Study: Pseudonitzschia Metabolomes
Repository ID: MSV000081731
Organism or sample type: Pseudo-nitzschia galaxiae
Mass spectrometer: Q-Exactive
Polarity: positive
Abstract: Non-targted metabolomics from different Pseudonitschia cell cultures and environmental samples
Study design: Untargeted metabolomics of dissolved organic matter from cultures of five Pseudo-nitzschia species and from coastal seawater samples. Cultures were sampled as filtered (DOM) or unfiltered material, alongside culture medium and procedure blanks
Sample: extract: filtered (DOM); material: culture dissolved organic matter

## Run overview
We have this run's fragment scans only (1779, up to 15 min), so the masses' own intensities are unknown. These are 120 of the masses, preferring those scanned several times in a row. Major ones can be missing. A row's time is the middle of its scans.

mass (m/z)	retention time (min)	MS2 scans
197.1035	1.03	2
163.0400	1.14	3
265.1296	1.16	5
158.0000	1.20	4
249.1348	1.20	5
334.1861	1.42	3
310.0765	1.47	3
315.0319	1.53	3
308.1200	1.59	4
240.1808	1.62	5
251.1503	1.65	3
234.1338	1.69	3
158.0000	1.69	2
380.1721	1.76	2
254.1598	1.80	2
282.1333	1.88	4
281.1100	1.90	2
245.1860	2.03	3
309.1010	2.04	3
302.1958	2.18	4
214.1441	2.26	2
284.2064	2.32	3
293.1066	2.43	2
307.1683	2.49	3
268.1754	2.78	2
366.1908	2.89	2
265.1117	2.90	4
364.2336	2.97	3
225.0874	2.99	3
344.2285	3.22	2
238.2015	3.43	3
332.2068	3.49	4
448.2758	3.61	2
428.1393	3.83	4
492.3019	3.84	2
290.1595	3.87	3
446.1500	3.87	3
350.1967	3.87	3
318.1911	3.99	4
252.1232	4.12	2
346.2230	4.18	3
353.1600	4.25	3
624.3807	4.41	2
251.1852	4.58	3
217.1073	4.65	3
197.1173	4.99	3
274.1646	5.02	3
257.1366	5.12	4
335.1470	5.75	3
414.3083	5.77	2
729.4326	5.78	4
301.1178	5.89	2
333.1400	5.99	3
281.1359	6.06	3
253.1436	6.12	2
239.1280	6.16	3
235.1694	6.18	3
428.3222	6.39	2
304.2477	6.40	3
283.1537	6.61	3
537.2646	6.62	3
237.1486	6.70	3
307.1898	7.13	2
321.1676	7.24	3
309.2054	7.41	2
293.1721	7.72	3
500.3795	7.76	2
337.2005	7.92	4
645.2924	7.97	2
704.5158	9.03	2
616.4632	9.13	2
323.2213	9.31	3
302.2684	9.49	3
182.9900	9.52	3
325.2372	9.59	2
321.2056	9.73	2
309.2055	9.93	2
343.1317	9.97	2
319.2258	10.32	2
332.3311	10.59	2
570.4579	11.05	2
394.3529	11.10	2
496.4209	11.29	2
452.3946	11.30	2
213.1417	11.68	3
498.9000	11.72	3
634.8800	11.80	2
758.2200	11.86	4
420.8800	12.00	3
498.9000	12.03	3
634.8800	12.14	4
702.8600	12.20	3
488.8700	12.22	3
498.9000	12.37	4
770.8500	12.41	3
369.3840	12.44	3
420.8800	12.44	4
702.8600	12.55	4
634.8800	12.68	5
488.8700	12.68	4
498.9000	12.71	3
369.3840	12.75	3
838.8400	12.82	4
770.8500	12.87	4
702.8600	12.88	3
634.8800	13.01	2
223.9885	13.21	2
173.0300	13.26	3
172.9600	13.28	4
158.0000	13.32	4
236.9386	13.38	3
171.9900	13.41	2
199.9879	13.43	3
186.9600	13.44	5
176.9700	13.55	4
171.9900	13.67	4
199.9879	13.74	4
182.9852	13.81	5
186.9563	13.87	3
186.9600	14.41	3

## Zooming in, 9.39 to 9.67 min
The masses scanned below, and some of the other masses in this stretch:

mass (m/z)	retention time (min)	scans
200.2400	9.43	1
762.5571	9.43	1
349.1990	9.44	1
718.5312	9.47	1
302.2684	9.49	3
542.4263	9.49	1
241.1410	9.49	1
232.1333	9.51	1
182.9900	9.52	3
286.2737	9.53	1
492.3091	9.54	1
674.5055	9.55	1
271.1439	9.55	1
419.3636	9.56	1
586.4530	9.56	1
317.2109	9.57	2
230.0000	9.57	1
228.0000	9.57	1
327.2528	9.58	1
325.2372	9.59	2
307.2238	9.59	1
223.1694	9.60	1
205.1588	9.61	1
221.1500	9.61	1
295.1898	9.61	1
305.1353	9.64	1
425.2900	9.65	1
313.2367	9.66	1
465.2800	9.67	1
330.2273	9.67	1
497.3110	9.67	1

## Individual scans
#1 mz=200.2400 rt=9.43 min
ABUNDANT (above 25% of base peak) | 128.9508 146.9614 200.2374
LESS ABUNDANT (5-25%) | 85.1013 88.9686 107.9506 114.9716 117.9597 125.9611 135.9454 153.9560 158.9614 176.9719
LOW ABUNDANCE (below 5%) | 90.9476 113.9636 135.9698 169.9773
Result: Likely inorganic or metal-containing ion.

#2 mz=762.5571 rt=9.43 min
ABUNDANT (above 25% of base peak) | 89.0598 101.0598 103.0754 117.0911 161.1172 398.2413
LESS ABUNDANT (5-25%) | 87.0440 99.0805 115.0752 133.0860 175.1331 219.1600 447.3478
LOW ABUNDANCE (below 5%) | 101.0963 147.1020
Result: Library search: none. Formula: undetermined. Small ions: 117.0911 C6H13O2+, 89.0598 C4H9O2+, 87.0440 C4H7O2+.

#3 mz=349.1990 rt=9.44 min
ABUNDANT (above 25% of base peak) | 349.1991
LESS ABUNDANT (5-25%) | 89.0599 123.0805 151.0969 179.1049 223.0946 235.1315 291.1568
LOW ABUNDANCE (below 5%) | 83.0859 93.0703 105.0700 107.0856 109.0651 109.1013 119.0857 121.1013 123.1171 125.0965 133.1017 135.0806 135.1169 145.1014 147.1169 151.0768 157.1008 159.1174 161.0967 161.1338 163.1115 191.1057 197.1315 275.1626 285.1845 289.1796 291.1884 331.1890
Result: Fragment formulas: 291.1568 C15H24NaO4+, 179.1049 C9H16NaO2+, 151.0969 C6H15O4+, 123.0805 C8H11O+. Ion formula probably C18H30NaO5+.

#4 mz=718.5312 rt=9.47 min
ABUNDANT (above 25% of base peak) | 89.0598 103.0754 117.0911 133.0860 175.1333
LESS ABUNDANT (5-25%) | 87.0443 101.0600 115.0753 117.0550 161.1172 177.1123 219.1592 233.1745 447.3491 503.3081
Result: C35H76NO13+; most likely C35H72O13 as [M+NH4]+. No structure assigned. This scan alone may not settle the call.
Candidates for C35H72O13 [M+NH4]+, with the chance of each: 10% CC(O)COC(C)COC(C)COC(C)COC(C)COC(C)COC(C)COC(C)COC(C)COC(C)COC(C)COCCO (in silico) | 4% CC(CO)OCC(C)OCC(C)OCC(C)OCC(C)OCC(C)OCC(C)OCC(C)OCC(C)OCC(C)OCC(C)OCCO (in silico) | 86% not listed

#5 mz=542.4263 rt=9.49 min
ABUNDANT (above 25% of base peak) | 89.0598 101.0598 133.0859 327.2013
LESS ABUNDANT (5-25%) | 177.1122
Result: C27H60NO9+; most likely C27H56O9 as [M+NH4]+. No structure assigned.
Candidates for C27H56O9 [M+NH4]+, with the chance of each: 13% CCCCCCCCCCCOCCOCCOCCOCCOCCOCCOCCOCCO | 87% not listed

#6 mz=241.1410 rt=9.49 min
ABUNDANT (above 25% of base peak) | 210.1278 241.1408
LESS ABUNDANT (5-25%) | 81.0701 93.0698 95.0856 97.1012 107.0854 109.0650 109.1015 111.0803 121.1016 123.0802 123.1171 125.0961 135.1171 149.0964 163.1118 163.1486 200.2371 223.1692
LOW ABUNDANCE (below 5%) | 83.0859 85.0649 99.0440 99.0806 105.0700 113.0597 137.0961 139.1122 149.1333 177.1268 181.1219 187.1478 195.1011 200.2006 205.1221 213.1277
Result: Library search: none. Formula: undetermined. Small ions: 99.0806 C6H11O+, 97.1012 C7H13+, 85.0649 C5H9O+, 83.0859 C6H11+.

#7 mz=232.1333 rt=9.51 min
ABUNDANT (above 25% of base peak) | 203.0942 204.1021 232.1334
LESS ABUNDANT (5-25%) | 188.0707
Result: Fragments: 204.1021 C12H14NO2+, 188.0707 C11H10NO2+. [M+H]+ of C14H17NO2, probably 7-Diethylamino-4-methylcoumarin, CCN(CC)c1ccc2c(C)cc(=O)oc2c1. Class: Coumarins and derivatives.
Candidates for C14H17NO2 [M+H]+, with the chance of each: 86% 7-Diethylamino-4-methylcoumarin, CCN(CC)c1ccc2c(C)cc(=O)oc2c1 | 14% not listed

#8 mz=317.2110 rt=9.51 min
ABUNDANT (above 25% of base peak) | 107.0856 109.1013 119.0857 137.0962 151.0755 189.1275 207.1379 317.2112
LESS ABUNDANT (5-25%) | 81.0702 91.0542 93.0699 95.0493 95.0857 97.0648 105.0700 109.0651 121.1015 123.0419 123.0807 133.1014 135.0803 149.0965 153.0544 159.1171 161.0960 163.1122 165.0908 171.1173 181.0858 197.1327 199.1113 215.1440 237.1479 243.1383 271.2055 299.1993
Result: The ion is C20H29O3+.

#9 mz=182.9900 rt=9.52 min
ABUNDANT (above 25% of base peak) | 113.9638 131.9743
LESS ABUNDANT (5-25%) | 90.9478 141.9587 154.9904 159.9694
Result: Likely inorganic or metal-containing ion.

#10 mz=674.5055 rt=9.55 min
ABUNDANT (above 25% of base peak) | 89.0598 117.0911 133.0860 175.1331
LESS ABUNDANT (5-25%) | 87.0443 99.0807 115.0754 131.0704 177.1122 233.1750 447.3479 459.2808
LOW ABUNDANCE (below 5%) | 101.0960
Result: Assigned ions: 133.0860 C6H13O3+, 117.0911 C6H13O2+, 89.0598 C4H9O2+. [M+NH4]+ of C33H68O12; probably PPG (11), CC(O)COC(C)COC(C)COC(C)COC(C)COC(C)COC(C)COC(C)COC(C)COC(C)COC(C)CO or a near isomer. Class: Organooxygen compounds.
Candidates for C33H68O12 [M+NH4]+, with the chance of each: 49% PPG (11), CC(O)COC(C)COC(C)COC(C)COC(C)COC(C)COC(C)COC(C)COC(C)COC(C)COC(C)CO | 51% not listed

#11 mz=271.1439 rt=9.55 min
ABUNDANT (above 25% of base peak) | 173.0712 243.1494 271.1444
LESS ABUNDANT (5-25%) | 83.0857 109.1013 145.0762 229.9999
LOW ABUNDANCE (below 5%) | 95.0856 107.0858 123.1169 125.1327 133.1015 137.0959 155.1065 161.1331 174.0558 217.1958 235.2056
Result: Ion formula probably C16H19N2O2+.

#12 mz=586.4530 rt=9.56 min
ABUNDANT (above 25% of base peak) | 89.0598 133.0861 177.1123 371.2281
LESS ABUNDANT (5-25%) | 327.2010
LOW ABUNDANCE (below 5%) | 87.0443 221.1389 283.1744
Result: Fragment formulas: 133.0861 C6H13O3+, 89.0598 C4H9O2+. C29H64NO10+; most likely C29H60O10 as [M+NH4]+. No structure assigned.

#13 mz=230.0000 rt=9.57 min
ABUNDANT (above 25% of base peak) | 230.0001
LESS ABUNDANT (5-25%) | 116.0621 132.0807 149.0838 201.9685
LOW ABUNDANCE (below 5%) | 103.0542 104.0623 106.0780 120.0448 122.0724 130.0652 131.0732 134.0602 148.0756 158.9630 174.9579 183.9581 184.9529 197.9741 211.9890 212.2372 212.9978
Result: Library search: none. Formula: undetermined. Neutral losses: H2O to 211.9890, C2H4 to 201.9685, CH4O to 197.9741, C2H6O to 183.9581.

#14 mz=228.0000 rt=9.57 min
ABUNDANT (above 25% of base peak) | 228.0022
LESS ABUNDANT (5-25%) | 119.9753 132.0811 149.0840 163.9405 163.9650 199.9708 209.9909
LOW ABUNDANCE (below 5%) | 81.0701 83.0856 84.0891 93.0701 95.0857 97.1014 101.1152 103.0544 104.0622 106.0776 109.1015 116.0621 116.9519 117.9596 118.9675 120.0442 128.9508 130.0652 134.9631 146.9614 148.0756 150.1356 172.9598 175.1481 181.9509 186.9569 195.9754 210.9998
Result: C9H11BrNO+; most likely C9H10BrNO as [M+H]+. No structure assigned.

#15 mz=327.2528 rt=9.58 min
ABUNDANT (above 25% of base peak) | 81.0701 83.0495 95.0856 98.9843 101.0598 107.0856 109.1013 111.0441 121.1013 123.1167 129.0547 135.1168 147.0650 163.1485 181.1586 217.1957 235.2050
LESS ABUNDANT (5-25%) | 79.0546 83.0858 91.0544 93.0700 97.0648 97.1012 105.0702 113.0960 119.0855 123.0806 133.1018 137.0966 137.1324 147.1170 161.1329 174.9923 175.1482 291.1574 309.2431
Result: The ion is C19H35O4+. This scan alone may not settle the call.

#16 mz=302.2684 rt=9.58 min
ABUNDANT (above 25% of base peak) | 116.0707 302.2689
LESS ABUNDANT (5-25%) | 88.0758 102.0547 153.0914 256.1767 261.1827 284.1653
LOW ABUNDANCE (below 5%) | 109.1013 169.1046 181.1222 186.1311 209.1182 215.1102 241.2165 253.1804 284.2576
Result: [M+H]+ of C17H35NO3; probably CCCCCCCCCCCCCNC(C(=O)O)C(C)O or a near isomer.

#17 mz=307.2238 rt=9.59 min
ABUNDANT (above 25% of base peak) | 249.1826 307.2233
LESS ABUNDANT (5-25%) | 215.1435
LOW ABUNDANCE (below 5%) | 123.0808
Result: C17H32NaO3+; most likely C17H32O3 as [M+Na]+. No structure assigned.

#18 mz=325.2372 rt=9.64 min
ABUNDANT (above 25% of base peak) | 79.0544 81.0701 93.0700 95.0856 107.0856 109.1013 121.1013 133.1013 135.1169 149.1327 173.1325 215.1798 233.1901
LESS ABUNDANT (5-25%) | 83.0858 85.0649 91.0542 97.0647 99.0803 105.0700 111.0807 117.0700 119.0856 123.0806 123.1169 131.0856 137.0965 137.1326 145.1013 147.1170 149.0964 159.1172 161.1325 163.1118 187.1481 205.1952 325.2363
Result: Probably MG 16:3, C19H32O4, as [M+H]+.

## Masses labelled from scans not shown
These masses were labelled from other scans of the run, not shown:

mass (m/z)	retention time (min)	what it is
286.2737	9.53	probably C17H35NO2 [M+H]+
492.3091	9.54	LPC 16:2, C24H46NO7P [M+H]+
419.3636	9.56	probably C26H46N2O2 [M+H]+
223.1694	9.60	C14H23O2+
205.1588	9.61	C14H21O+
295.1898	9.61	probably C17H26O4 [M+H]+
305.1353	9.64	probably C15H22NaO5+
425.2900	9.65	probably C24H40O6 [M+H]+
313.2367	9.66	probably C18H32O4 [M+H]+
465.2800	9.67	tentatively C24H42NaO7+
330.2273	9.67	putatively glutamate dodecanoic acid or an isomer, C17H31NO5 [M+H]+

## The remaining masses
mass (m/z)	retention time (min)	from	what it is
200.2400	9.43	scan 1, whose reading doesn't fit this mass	no label
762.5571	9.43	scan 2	no label
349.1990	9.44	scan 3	tentatively C18H30NaO5+
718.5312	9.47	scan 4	probably C35H72O13 [M+NH4]+
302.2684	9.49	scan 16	likely CCCCCCCCCCCCCNC(C(=O)O)C(C)O or an isomer, C17H35NO3 [M+H]+
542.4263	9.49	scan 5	probably C27H56O9 [M+NH4]+
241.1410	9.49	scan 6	no label
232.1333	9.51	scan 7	likely 7-Diethylamino-4-methylcoumarin, C14H17NO2 [M+H]+, usually a lab contaminant
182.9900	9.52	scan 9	probably an inorganic or metal-containing ion
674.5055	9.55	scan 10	likely PPG (11) or an isomer, C33H68O12 [M+NH4]+, usually a lab contaminant
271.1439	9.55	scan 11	tentatively C16H19N2O2+
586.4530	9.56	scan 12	probably C29H60O10 [M+NH4]+
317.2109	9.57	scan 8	C20H29O3+
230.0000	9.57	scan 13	no label
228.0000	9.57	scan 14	probably C9H10BrNO [M+H]+
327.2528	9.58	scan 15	probably C19H35O4+
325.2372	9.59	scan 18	likely MG 16:3, C19H32O4 [M+H]+
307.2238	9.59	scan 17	probably C17H32O3 [M+Na]+
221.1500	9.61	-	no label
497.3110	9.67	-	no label